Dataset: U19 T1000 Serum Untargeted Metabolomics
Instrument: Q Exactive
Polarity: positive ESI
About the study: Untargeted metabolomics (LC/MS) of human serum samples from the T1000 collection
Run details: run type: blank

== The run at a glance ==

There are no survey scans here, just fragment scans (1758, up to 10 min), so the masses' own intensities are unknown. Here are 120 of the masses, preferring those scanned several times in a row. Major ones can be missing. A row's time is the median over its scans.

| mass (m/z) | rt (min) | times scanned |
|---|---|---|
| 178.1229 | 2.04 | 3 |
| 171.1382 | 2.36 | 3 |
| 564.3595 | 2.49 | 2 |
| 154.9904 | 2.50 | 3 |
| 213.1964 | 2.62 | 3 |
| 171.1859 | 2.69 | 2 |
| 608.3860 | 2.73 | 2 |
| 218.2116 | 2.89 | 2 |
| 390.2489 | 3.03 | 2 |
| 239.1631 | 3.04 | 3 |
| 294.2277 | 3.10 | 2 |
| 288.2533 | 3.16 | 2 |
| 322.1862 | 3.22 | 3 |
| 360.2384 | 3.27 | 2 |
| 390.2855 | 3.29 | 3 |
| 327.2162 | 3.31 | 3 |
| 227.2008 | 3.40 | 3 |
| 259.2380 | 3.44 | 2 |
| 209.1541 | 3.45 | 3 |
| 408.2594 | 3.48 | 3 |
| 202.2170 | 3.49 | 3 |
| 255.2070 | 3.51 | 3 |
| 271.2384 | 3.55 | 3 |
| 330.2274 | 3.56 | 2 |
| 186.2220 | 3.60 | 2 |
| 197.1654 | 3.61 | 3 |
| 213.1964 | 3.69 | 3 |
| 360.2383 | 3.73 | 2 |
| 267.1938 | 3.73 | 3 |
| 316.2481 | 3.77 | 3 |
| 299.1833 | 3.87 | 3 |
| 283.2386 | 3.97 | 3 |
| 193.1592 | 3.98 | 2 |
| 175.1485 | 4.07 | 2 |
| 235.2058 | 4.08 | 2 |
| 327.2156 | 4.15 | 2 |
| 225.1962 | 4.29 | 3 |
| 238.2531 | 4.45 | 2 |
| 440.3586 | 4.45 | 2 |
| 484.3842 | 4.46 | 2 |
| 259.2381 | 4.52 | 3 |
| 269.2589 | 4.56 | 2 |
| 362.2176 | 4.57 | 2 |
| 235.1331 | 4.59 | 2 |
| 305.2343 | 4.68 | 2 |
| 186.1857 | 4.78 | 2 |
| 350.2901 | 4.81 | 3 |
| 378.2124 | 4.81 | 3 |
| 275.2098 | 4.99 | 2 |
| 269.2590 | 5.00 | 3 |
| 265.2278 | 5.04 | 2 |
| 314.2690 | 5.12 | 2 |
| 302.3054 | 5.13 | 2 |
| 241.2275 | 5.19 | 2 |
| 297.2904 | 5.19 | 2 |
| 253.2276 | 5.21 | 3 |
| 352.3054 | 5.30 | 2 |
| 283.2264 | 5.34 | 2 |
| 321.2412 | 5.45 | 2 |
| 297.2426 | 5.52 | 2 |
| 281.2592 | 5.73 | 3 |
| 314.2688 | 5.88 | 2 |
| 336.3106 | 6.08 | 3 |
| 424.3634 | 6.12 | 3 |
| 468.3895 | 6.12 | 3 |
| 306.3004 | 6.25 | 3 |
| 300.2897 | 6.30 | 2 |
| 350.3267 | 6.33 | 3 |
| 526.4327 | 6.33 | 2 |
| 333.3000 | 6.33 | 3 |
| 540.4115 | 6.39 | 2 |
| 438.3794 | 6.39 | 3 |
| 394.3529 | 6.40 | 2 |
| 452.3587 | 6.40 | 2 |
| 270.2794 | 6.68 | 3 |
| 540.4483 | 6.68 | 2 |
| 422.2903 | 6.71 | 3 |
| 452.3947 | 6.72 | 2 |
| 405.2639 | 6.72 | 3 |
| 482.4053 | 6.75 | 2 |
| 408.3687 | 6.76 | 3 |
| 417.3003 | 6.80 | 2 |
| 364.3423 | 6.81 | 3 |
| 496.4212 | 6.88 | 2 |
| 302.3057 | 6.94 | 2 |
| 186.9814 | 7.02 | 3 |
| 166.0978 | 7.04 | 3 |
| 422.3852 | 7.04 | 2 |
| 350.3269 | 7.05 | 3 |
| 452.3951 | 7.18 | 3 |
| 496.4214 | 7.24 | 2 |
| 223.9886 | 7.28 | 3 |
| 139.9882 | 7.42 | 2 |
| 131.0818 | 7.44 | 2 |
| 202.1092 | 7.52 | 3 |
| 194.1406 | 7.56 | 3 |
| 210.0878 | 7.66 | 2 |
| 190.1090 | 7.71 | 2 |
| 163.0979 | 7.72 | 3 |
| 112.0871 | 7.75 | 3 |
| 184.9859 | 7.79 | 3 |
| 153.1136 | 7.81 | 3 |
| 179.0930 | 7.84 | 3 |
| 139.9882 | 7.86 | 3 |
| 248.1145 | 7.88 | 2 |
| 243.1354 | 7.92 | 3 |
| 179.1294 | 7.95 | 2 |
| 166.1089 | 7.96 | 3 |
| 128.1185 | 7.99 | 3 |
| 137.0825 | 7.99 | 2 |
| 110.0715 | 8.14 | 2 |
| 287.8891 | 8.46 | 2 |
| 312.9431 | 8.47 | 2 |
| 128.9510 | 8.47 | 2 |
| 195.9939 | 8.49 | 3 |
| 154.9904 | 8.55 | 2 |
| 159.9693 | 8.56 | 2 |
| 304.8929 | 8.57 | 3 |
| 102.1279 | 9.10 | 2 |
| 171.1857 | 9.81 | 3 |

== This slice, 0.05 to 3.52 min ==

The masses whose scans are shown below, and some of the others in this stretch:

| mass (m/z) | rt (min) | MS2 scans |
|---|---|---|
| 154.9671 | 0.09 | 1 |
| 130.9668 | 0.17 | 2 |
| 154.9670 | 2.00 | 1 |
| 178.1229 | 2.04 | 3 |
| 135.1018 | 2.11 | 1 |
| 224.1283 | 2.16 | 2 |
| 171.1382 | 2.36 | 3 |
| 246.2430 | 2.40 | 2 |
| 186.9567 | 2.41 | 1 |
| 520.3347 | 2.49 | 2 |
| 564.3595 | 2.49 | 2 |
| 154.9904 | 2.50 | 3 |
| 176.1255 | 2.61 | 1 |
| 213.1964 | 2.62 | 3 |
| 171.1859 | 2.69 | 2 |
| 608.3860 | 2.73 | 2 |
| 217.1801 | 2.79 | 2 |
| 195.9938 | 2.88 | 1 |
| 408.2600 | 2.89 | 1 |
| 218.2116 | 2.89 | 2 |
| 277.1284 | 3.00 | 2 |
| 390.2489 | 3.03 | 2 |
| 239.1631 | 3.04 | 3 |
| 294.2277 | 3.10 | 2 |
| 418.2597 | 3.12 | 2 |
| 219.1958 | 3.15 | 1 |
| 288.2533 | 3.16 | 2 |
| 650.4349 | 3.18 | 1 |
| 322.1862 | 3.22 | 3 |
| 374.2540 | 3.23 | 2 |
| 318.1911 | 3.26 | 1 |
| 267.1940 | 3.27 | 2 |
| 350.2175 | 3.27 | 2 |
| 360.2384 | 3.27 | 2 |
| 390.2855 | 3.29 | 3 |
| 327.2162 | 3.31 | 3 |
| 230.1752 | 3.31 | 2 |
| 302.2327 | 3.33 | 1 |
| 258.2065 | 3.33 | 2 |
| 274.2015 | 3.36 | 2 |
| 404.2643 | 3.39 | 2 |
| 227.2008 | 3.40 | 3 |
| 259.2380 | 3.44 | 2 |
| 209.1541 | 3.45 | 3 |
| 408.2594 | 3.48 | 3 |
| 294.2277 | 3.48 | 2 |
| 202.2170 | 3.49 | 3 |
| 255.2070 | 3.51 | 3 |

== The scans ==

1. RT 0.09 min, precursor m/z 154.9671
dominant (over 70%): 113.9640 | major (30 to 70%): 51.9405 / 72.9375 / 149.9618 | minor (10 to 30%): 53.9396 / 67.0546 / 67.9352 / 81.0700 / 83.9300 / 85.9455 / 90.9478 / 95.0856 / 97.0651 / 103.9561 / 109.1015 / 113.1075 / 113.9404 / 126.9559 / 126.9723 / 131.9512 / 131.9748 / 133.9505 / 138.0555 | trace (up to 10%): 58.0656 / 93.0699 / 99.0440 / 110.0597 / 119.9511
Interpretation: Likely inorganic or metal-containing ion.

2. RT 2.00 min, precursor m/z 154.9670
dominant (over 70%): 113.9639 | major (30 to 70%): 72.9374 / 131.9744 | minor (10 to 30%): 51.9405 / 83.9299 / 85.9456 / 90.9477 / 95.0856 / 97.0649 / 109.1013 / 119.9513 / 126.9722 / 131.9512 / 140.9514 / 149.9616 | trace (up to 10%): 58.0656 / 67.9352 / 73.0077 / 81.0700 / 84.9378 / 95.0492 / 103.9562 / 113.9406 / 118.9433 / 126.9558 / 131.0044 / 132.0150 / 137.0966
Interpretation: Likely inorganic or metal-containing ion.

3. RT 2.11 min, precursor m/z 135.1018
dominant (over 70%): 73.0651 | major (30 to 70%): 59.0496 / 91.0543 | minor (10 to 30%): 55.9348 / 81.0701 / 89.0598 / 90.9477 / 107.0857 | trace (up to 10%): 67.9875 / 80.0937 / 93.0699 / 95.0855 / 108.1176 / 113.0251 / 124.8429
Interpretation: [M+H]+ of C6H14O3; best candidate, uncertain: 2-(2-Ethoxyethoxy)ethanol, CCOCCOCCO. The call may need more than this one scan.
Peak formulas, by exact mass:
- 89.0598 C4H9O2+ (C2H6O lost)
- 81.0701 C6H9+ (3 H2O lost)
- 73.0651 C4H9O+ (C2H6O2 lost)
- 59.0496 C3H7O+ (C3H8O2 lost)
Possible structures for C6H14O3 [M+H]+ (probability):
- 57% 2-(2-Ethoxyethoxy)ethanol, CCOCCOCCO
- 43% something else

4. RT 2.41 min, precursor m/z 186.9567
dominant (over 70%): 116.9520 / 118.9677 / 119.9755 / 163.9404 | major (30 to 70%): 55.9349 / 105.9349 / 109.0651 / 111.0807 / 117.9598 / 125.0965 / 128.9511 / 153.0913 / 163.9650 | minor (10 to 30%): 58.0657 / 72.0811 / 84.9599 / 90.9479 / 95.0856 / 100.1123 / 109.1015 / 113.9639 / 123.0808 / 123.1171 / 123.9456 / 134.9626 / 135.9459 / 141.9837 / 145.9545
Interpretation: Likely inorganic or metal-containing ion.

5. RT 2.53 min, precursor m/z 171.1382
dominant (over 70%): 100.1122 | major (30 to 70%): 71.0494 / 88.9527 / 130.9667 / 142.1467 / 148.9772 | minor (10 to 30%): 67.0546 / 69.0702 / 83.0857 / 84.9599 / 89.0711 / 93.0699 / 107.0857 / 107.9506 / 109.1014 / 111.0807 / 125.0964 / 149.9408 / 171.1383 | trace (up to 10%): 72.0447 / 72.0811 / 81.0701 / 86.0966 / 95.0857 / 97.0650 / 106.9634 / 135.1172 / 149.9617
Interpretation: Likely formula C10H18O2 ([M+H]+, ion C10H19O2+). Much of the strong signal is not assigned to this ion.

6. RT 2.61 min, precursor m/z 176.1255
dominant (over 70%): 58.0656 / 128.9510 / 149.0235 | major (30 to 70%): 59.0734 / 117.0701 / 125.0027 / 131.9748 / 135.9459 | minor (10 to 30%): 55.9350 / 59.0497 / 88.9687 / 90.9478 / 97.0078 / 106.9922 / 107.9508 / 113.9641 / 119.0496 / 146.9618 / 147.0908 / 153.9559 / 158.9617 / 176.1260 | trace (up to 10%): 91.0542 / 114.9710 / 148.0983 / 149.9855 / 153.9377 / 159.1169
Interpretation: No confident formula. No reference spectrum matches.

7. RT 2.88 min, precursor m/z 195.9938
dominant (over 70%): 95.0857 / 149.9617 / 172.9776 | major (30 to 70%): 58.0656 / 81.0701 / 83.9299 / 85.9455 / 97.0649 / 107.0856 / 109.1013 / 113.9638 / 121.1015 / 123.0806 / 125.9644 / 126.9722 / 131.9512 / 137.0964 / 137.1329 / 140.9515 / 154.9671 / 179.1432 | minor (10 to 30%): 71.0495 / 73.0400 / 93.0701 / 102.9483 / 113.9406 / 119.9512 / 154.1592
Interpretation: Likely inorganic or metal-containing ion.

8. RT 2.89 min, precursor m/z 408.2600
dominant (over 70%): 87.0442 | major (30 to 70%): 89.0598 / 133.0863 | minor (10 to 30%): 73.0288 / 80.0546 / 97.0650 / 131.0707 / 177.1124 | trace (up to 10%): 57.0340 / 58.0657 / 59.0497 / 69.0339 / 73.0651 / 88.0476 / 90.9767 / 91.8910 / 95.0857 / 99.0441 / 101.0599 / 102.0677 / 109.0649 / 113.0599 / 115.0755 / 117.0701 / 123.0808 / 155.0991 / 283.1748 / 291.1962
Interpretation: Likely formula C19H34O8 ([M+NH4]+, ion C19H38NO8+).
Peak formulas, by exact mass:
- 291.1962 C18H27O3+
- 177.1124 C8H17O4+
- 133.0863 C6H13O3+
- 131.0707 C6H11O3+
- 123.0808 C8H11O+
- 117.0701 C9H9+
- 115.0755 C6H11O2+
- 113.0599 C6H9O2+
- 101.0599 C5H9O2+
- 99.0441 C5H7O2+
- 97.0650 C6H9O+
- 89.0598 C4H9O2+
- 87.0442 C4H7O2+
- 73.0651 C4H9O+
- 73.0288 C3H5O2+
- 69.0339 C4H5O+
- 59.0497 C3H7O+

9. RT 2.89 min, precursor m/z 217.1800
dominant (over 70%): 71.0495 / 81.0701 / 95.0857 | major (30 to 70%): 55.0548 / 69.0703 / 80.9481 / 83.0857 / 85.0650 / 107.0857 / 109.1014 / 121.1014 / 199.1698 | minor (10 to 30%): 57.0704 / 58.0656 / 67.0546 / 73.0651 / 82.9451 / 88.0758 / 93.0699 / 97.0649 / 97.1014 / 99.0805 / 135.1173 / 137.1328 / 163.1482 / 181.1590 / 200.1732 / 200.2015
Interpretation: Likely formula C12H24O3 ([M+H]+, ion C12H25O3+).
Peak formulas, by exact mass:
- 199.1698 C12H23O2+ (H2O lost)
- 181.1590 C12H21O+ (2 H2O lost)
- 163.1482 C12H19+ (3 H2O lost)
- 137.1328 C10H17+
- 135.1173 C10H15+
- 109.1014 C8H13+
- 107.0857 C8H11+
- 99.0805 C6H11O+
- 97.1014 C7H13+
- 97.0649 C6H9O+
- 95.0857 C7H11+
- 93.0699 C7H9+
- 85.0650 C5H9O+
- 83.0857 C6H11+
- 81.0701 C6H9+
- 73.0651 C4H9O+
- 71.0495 C4H7O+
- 69.0703 C5H9+
- 67.0546 C5H7+
- 57.0704 C4H9+
- 55.0548 C4H7+

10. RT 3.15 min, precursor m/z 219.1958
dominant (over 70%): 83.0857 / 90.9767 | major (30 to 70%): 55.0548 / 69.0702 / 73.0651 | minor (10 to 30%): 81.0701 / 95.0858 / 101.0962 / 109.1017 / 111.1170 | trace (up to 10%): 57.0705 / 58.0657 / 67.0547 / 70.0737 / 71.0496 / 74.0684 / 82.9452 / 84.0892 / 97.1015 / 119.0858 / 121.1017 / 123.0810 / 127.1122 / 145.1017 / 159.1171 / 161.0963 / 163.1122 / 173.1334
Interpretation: Likely formula C12H26O3 ([M+H]+, ion C12H27O3+).
Peak formulas, by exact mass:
- 111.1170 C8H15+
- 109.1017 C8H13+
- 101.0962 C6H13O+
- 97.1015 C7H13+
- 95.0858 C7H11+
- 83.0857 C6H11+
- 81.0701 C6H9+
- 73.0651 C4H9O+
- 71.0496 C4H7O+
- 69.0702 C5H9+
- 67.0547 C5H7+
- 57.0705 C4H9+
- 55.0548 C4H7+
Possible structures for C12H26O3 [M+H]+ (probability):
- 11% 8-(4-hydroxybutoxy)octan-1-ol, OCCCCCCCCOCCCCO
- 89% something else

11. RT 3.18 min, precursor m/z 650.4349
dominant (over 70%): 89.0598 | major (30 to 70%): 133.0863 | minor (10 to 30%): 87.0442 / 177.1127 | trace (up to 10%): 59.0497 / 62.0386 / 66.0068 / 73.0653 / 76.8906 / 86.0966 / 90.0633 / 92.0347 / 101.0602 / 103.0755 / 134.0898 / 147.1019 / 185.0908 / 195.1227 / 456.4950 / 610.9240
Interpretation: Likely formula C29H60O14 ([M+NH4]+, ion C29H64NO14+). Likely class: Organooxygen compounds.
Peak formulas, by exact mass:
- 177.1127 C8H17O4+
- 147.1019 C7H15O3+
- 133.0863 C6H13O3+
- 89.0598 C4H9O2+
- 87.0442 C4H7O2+
- 59.0497 C3H7O+

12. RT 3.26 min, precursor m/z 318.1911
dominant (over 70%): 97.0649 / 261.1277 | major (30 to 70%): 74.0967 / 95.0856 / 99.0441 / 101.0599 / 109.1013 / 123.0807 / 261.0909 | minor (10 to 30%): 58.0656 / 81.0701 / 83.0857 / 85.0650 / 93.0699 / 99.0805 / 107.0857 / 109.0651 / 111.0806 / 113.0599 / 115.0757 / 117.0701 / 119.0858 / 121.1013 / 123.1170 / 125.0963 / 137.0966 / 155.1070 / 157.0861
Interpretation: The ion is C15H28NO6+. A better scan would help confirm this.
Peak formulas, by exact mass:
- 157.0861 C8H13O3+
- 155.1070 C9H15O2+
- 137.0966 C9H13O+
- 125.0963 C8H13O+
- 123.0807 C8H11O+
- 119.0858 C9H11+
- 117.0701 C9H9+
- 115.0757 C6H11O2+
- 113.0599 C6H9O2+
- 111.0806 C7H11O+
- 109.1013 C8H13+
- 109.0651 C7H9O+
- 107.0857 C8H11+
- 101.0599 C5H9O2+
- 99.0805 C6H11O+
- 99.0441 C5H7O2+
- 97.0649 C6H9O+
- 95.0856 C7H11+
- 93.0699 C7H9+
- 85.0650 C5H9O+
- 83.0857 C6H11+
- 81.0701 C6H9+

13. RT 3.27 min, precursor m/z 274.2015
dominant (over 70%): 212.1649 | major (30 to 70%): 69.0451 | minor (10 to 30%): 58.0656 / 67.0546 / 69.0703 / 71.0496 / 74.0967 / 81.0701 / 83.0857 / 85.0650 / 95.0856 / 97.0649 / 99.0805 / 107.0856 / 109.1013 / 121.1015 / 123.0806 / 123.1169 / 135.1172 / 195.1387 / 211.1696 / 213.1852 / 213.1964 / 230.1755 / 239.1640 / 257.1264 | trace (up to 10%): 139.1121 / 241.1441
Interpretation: The ion is C14H28NO4+.
Peak formulas, by exact mass:
- 239.1640 C14H23O3+ (H2O + NH3 lost)
- 230.1755 C12H24NO3+ (C2H4O lost)
- 213.1852 C13H25O2+ (CH3NO2 lost)
- 212.1649 C12H22NO2+ (C2H6O2 lost)
- 211.1696 C13H23O2+ (CH5NO2 lost)
- 195.1387 C12H19O2+
- 139.1121 C9H15O+
- 135.1172 C10H15+
- 123.0806 C8H11O+
- 109.1013 C8H13+
- 107.0856 C8H11+
- 99.0805 C6H11O+
- 97.0649 C6H9O+
- 95.0856 C7H11+
- 85.0650 C5H9O+
- 83.0857 C6H11+
- 81.0701 C6H9+
- 71.0496 C4H7O+
- 69.0703 C5H9+
- 67.0546 C5H7+

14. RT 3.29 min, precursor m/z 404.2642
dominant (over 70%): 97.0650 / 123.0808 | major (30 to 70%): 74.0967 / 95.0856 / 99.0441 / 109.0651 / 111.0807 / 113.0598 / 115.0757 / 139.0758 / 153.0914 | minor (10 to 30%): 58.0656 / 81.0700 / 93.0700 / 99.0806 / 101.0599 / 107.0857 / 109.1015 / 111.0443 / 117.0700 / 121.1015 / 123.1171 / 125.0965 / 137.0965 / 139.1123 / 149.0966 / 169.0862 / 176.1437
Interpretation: Best ion formula, uncertain: C20H38NO7+.
Peak formulas, by exact mass:
- 176.1437 C12H18N+
- 169.0862 C9H13O3+
- 153.0914 C9H13O2+
- 149.0966 C10H13O+
- 139.1123 C9H15O+
- 139.0758 C8H11O2+
- 137.0965 C9H13O+
- 125.0965 C8H13O+
- 123.0808 C8H11O+
- 117.0700 C9H9+
- 115.0757 C6H11O2+
- 113.0598 C6H9O2+
- 111.0807 C7H11O+
- 111.0443 C6H7O2+
- 109.1015 C8H13+
- 109.0651 C7H9O+
- 107.0857 C8H11+
- 101.0599 C5H9O2+
- 99.0806 C6H11O+
- 99.0441 C5H7O2+
- 97.0650 C6H9O+
- 95.0856 C7H11+
- 93.0700 C7H9+
- 81.0700 C6H9+

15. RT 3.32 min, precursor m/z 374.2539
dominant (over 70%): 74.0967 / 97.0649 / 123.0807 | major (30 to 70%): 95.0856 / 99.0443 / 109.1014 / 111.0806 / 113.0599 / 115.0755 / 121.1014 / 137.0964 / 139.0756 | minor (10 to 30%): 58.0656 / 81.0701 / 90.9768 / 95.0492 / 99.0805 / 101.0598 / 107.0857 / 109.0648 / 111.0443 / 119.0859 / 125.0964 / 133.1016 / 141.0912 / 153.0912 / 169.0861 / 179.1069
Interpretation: The ion is C19H36NO6+.
Peak formulas, by exact mass:
- 179.1069 C11H15O2+
- 169.0861 C9H13O3+
- 153.0912 C9H13O2+
- 141.0912 C8H13O2+
- 139.0756 C8H11O2+
- 137.0964 C9H13O+
- 133.1016 C10H13+
- 125.0964 C8H13O+
- 123.0807 C8H11O+
- 119.0859 C9H11+
- 115.0755 C6H11O2+
- 113.0599 C6H9O2+
- 111.0806 C7H11O+
- 111.0443 C6H7O2+
- 109.1014 C8H13+
- 109.0648 C7H9O+
- 107.0857 C8H11+
- 101.0598 C5H9O2+
- 99.0805 C6H11O+
- 99.0443 C5H7O2+
- 97.0649 C6H9O+
- 95.0856 C7H11+
- 95.0492 C6H7O+
- 81.0701 C6H9+

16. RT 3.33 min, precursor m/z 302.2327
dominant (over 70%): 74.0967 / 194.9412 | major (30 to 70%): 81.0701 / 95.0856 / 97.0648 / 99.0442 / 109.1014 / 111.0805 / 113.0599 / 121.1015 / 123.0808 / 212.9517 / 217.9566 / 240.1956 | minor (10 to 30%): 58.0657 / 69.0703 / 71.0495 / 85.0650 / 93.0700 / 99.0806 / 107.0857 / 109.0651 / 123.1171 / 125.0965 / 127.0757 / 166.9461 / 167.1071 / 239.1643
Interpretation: Fragments with one fitting formula: 109.1014 C8H13+, 95.0856 C7H11+, 93.0700 C7H9+, 81.0701 C6H9+, 74.0967 C4H12N+, 69.0703 C5H9+, 58.0657 C3H8N+. No confident formula. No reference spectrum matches.

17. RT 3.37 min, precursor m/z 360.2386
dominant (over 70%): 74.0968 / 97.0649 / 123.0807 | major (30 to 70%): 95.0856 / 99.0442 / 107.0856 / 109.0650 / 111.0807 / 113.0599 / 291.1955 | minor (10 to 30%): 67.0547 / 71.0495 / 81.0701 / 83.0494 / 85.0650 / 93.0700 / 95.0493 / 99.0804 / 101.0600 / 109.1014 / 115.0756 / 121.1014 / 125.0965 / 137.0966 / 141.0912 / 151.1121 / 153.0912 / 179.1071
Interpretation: The ion is C18H34NO6+.
Peak formulas, by exact mass:
- 179.1071 C11H15O2+
- 153.0912 C9H13O2+
- 151.1121 C10H15O+
- 141.0912 C8H13O2+
- 137.0966 C9H13O+
- 125.0965 C8H13O+
- 123.0807 C8H11O+
- 115.0756 C6H11O2+
- 113.0599 C6H9O2+
- 111.0807 C7H11O+
- 109.1014 C8H13+
- 109.0650 C7H9O+
- 107.0856 C8H11+
- 101.0600 C5H9O2+
- 99.0804 C6H11O+
- 99.0442 C5H7O2+
- 97.0649 C6H9O+
- 95.0856 C7H11+
- 95.0493 C6H7O+
- 93.0700 C7H9+
- 85.0650 C5H9O+
- 83.0494 C5H7O+
- 81.0701 C6H9+
- 71.0495 C4H7O+
- 67.0547 C5H7+

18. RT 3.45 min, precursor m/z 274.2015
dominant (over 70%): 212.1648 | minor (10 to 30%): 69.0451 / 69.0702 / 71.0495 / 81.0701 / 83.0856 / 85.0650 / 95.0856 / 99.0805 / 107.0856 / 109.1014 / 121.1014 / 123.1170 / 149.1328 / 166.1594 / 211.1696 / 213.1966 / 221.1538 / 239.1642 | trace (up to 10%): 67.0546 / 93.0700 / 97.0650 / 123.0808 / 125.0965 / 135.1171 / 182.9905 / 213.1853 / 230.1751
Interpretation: The ion is C14H28NO4+.
Peak formulas, by exact mass:
- 239.1642 C14H23O3+ (H2O + NH3 lost)
- 230.1751 C12H24NO3+ (C2H4O lost)
- 221.1538 C14H21O2+ (2 H2O + NH3 lost)
- 213.1853 C13H25O2+ (CH3NO2 lost)
- 212.1648 C12H22NO2+ (C2H6O2 lost)
- 211.1696 C13H23O2+ (CH5NO2 lost)
- 166.1594 C11H20N+
- 149.1328 C11H17+
- 135.1171 C10H15+
- 125.0965 C8H13O+
- 123.0808 C8H11O+
- 109.1014 C8H13+
- 107.0856 C8H11+
- 99.0805 C6H11O+
- 97.0650 C6H9O+
- 95.0856 C7H11+
- 93.0700 C7H9+
- 85.0650 C5H9O+
- 83.0856 C6H11+
- 81.0701 C6H9+
- 71.0495 C4H7O+
- 69.0702 C5H9+
- 67.0546 C5H7+

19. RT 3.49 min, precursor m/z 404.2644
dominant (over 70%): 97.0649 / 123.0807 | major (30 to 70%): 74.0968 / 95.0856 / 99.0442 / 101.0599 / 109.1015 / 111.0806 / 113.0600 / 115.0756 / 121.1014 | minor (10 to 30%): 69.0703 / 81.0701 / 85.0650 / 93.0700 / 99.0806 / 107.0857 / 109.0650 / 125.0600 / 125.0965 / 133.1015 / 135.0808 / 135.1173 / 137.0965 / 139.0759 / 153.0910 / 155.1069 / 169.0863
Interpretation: The ion is C20H38NO7+.
Peak formulas, by exact mass:
- 169.0863 C9H13O3+
- 155.1069 C9H15O2+
- 153.0910 C9H13O2+
- 139.0759 C8H11O2+
- 137.0965 C9H13O+
- 135.1173 C10H15+
- 135.0808 C9H11O+
- 133.1015 C10H13+
- 125.0965 C8H13O+
- 125.0600 C7H9O2+
- 123.0807 C8H11O+
- 115.0756 C6H11O2+
- 113.0600 C6H9O2+
- 111.0806 C7H11O+
- 109.1015 C8H13+
- 109.0650 C7H9O+
- 107.0857 C8H11+
- 101.0599 C5H9O2+
- 99.0806 C6H11O+
- 99.0442 C5H7O2+
- 97.0649 C6H9O+
- 95.0856 C7H11+
- 93.0700 C7H9+
- 85.0650 C5H9O+
- 81.0701 C6H9+
- 69.0703 C5H9+

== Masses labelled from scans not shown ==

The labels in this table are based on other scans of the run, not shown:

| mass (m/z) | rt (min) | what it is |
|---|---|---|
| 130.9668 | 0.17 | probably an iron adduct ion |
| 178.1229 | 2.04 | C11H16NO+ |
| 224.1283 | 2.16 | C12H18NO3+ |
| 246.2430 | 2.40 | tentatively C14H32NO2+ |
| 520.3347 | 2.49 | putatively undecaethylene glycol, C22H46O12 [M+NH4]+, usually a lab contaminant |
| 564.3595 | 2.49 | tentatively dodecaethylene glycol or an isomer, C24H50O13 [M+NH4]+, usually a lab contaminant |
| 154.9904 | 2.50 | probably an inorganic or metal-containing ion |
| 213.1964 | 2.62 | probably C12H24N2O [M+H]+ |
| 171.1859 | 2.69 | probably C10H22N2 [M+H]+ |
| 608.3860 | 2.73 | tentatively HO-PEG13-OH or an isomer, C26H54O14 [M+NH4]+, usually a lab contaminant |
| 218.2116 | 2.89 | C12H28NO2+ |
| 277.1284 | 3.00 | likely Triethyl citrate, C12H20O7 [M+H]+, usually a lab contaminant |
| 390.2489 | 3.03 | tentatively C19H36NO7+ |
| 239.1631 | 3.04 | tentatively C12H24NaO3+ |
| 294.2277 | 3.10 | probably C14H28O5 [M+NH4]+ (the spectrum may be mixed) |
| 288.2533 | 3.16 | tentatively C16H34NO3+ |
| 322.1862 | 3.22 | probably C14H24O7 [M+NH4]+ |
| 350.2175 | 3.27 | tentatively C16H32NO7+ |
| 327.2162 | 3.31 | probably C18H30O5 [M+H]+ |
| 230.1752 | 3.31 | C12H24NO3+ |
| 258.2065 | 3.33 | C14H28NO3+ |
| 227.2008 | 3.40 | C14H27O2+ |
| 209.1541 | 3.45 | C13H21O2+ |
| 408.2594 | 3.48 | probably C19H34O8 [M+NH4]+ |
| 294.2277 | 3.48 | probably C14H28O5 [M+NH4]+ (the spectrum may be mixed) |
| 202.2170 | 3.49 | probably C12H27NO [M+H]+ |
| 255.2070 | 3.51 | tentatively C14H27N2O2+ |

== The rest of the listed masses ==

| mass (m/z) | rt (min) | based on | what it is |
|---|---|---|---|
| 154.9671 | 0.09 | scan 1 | probably an inorganic or metal-containing ion |
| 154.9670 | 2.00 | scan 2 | probably an inorganic or metal-containing ion |
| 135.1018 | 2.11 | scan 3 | tentatively 2-(2-Ethoxyethoxy)ethanol, C6H14O3 [M+H]+, usually a lab contaminant |
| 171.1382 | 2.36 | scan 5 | probably C10H18O2 [M+H]+ (the spectrum may be mixed) |
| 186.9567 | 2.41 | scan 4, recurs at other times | probably an inorganic or metal-containing ion (perhaps background, or a peak's tail) |
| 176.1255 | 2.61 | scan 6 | no label |
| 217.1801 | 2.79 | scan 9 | probably C12H24O3 [M+H]+ |
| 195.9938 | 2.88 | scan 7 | probably an inorganic or metal-containing ion |
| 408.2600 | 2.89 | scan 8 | probably C19H34O8 [M+NH4]+ |
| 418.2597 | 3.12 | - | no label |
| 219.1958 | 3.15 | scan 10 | probably C12H26O3 [M+H]+ |
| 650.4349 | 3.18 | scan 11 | probably C29H60O14 [M+NH4]+ |
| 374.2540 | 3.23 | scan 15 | C19H36NO6+ |
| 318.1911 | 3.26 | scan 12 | probably C15H28NO6+ |
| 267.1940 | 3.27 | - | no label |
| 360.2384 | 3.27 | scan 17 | C18H34NO6+ |
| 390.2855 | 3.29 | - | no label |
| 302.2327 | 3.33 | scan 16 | no label |
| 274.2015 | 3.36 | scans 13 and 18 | C14H28NO4+ |
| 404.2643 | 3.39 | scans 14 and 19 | tentatively C20H38NO7+ |
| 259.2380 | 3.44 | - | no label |